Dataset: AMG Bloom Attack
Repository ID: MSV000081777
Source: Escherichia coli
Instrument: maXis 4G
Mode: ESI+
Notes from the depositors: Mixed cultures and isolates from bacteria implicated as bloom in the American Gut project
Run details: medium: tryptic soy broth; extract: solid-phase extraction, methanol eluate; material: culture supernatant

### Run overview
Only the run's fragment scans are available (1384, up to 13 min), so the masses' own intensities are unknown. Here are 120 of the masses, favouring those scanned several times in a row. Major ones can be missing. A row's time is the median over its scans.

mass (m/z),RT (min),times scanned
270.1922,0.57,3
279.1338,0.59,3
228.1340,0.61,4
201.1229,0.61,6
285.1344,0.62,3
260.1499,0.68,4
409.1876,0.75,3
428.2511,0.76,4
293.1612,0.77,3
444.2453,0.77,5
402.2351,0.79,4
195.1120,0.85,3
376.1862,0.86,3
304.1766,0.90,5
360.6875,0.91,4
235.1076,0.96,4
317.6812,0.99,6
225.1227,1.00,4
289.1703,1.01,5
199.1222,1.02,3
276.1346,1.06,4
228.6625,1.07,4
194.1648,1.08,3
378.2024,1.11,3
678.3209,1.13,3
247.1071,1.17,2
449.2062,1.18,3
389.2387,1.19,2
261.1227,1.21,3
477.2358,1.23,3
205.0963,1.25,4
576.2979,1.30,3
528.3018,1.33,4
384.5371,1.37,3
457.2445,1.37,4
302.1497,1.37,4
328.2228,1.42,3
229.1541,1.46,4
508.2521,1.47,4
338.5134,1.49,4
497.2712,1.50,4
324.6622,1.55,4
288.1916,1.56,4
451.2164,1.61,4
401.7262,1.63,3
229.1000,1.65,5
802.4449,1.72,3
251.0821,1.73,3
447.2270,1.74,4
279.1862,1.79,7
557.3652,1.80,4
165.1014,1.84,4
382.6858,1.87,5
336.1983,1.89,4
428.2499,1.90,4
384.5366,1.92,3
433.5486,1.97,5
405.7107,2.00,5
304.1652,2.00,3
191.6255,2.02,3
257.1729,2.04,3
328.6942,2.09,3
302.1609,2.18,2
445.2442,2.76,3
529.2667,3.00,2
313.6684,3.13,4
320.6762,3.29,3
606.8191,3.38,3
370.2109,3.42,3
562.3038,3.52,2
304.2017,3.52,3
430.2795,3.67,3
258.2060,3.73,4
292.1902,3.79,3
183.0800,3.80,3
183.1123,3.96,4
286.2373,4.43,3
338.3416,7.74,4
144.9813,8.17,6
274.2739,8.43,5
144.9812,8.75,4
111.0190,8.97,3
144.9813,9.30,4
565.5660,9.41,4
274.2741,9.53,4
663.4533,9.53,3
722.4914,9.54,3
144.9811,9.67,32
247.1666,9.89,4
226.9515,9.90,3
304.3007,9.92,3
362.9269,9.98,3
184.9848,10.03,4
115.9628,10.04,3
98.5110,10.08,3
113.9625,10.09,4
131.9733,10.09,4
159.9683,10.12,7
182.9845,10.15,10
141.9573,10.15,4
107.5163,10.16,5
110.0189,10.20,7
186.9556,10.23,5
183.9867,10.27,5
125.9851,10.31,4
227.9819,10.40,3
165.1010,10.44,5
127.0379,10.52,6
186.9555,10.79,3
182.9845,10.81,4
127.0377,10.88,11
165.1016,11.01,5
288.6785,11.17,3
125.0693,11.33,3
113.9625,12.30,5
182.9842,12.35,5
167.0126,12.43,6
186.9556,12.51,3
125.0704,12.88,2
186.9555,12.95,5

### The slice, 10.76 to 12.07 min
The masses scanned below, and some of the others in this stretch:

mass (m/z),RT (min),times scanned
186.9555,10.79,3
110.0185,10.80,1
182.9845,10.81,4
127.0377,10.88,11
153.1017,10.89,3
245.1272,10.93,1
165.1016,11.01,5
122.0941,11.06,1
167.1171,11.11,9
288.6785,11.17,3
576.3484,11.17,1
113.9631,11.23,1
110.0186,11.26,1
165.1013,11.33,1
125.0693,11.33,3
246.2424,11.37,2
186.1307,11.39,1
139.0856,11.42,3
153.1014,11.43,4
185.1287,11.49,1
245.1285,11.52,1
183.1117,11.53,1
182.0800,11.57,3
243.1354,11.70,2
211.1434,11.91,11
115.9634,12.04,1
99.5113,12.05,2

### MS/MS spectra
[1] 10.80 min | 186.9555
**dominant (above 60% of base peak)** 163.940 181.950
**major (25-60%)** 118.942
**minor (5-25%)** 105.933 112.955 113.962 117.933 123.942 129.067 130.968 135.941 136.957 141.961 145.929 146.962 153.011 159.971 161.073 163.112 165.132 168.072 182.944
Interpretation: Ion formula probably C4H5Cl2O4+. A better scan would help confirm this. Much of the strong signal is not assigned to this ion.

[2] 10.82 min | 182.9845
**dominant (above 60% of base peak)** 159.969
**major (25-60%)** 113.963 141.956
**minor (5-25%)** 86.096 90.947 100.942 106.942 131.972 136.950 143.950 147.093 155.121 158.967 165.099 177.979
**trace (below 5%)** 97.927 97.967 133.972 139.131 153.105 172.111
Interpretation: Likely inorganic or metal-containing ion. Estimated probability 0.80.

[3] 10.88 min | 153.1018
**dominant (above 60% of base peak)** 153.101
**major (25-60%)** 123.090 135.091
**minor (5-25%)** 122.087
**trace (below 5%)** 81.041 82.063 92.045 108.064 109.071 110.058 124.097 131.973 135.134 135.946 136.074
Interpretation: Ion formula probably C8H13N2O+. A better scan would help confirm this.

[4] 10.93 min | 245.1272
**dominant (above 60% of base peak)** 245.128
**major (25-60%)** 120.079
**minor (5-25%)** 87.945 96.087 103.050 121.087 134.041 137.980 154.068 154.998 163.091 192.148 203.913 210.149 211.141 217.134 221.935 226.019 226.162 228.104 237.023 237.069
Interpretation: Ion formula probably C14H17N2O2+.

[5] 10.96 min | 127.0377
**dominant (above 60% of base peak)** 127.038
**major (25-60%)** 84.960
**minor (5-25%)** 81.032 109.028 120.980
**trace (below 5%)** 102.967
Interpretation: Likely inorganic or metal-containing ion. A better scan would help confirm this. Estimated probability 0.78.

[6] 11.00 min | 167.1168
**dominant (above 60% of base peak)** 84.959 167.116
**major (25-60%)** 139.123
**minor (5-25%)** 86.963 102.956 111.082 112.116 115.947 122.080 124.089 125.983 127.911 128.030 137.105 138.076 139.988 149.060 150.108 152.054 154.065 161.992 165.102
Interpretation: Ion formula probably C9H15N2O+. A better scan would help confirm this.

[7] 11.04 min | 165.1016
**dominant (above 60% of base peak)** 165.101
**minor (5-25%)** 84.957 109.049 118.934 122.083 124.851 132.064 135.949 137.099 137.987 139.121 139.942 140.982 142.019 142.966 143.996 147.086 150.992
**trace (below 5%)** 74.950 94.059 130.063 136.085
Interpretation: Ion formula probably C9H13N2O+. A better scan would help confirm this.

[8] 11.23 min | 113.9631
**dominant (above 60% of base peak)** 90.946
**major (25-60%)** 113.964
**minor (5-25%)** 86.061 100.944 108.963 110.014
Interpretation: Likely inorganic or metal-containing ion. Estimated probability 0.65.

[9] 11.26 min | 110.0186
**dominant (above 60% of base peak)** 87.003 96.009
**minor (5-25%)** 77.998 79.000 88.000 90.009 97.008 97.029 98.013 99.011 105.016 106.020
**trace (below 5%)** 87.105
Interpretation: Likely inorganic or metal-containing ion. Estimated probability 0.81.

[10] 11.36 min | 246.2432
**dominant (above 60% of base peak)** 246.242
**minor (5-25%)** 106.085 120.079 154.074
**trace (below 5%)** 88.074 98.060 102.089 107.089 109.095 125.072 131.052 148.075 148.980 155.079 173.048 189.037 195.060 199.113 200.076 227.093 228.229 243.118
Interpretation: Ion formula probably C14H32NO2+. A better scan would help confirm this.

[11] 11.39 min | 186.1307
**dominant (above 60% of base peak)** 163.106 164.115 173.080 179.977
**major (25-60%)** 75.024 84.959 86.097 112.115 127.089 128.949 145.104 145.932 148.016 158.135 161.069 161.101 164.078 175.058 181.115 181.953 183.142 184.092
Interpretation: Precursor loses CO to 158.135. Small ions: 86.097 C5H12N+. Possible markers: 86.097 (leucine or isoleucine immonium).

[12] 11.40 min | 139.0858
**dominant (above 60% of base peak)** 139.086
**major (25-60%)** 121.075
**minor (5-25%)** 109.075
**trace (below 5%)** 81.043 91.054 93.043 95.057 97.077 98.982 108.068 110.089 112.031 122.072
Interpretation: C7H11N2O+; most likely C7H10N2O as [M+H]+. No structure assigned. Estimated probability 0.89.
Peaks:
  139.086 precursor
  121.075 C7H9N2+ loss of H2O
  109.075 C6H9N2+ loss of CH2O
  108.068 C6H8N2+•
  93.043 C5H5N2+ loss of C2H6O
Candidates for C7H10N2O [M+H]+, with the chance of each:
  15% 2-(3-methylpyrazin-2-yl)ethanol, Cc1nccnc1CCO
  15% 2-(6-methylpyrazin-2-yl)ethanol, Cc1cncc(CCO)n1
  5% 2-(5-methylpyrazin-2-yl)ethanol, Cc1cnc(CCO)cn1
  3% 3-(2-methyl-1H-imidazol-5-yl)prop-2-en-1-ol, Cc1ncc(C=CCO)[nH]1
  62% not listed

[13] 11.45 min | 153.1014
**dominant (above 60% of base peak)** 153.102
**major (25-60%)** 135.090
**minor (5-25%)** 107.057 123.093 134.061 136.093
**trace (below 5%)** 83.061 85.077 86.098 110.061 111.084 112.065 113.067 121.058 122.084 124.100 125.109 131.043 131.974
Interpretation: C8H13N2O+; most likely C8H12N2O as [M+H]+. No structure assigned.

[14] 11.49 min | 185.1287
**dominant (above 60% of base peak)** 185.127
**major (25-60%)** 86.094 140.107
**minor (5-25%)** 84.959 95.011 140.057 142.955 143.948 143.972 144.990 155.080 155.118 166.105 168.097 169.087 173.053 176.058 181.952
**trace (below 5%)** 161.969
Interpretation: Ion formula probably C9H17N2O2+. A better scan would help confirm this.

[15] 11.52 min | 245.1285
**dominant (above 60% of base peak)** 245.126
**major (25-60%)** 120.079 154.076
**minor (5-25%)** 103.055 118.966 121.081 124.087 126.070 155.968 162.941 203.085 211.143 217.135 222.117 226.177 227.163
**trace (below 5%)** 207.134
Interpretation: C14H17N2O2+; most likely C14H16N2O2 as [M+H]+. No structure assigned.

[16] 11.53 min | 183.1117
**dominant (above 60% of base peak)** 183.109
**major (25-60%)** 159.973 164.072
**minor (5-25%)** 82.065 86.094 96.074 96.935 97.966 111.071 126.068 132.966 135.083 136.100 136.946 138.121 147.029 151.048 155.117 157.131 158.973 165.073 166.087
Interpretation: Precursor loses CO to 155.117. Small ions: 155.117 C8H15N2O+, 82.065 C5H8N+.

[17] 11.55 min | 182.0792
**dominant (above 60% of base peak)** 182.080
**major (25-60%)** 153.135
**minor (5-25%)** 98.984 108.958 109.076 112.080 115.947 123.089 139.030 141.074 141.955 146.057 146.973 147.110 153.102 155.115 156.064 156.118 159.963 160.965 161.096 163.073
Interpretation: Precursor loses 2 H2O to 146.057. Small ions: 156.064 C7H10NO3+, 109.076 C6H9N2+.

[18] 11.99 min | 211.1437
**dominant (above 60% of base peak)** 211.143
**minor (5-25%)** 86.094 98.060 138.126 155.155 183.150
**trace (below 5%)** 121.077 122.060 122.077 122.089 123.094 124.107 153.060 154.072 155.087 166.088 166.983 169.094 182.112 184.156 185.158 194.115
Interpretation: Composition C11H19N2O2+; not identified further.

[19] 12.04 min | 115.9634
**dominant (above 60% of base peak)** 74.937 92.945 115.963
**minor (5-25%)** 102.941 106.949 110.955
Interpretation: Likely inorganic or metal-containing ion. Estimated probability 0.80.

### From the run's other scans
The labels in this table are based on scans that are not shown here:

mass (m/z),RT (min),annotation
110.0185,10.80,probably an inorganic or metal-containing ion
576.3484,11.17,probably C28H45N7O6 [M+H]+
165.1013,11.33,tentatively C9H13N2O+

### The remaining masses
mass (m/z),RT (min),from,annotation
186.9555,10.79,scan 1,tentatively C4H5Cl2O4+ (the spectrum may be mixed)
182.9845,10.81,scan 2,probably an inorganic or metal-containing ion
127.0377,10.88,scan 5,probably an inorganic or metal-containing ion
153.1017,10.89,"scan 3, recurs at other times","tentatively C8H13N2O+ (perhaps background, or a peak's tail)"
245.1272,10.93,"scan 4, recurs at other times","tentatively C14H17N2O2+ (perhaps background, or a peak's tail)"
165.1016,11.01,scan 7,tentatively C9H13N2O+
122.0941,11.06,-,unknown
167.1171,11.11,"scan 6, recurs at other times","tentatively C9H15N2O+ (perhaps background, or a peak's tail)"
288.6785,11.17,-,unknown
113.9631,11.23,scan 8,probably an inorganic or metal-containing ion
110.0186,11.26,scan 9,probably an inorganic or metal-containing ion
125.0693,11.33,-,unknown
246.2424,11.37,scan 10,tentatively C14H32NO2+
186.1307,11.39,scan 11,unknown
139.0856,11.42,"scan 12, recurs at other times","probably C7H10N2O [M+H]+ (perhaps background, or a peak's tail)"
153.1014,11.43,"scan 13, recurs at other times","probably C8H12N2O [M+H]+ (perhaps background, or a peak's tail)"
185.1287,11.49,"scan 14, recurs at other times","tentatively C9H17N2O2+ (perhaps background, or a peak's tail)"
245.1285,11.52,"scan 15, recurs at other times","probably C14H16N2O2 [M+H]+ (perhaps background, or a peak's tail)"
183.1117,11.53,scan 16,unknown
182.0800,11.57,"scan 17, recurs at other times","unknown (perhaps background, or a peak's tail)"
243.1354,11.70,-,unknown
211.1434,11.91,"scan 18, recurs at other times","probably C11H19N2O2+ (perhaps background, or a peak's tail)"
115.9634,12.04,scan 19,probably an inorganic or metal-containing ion
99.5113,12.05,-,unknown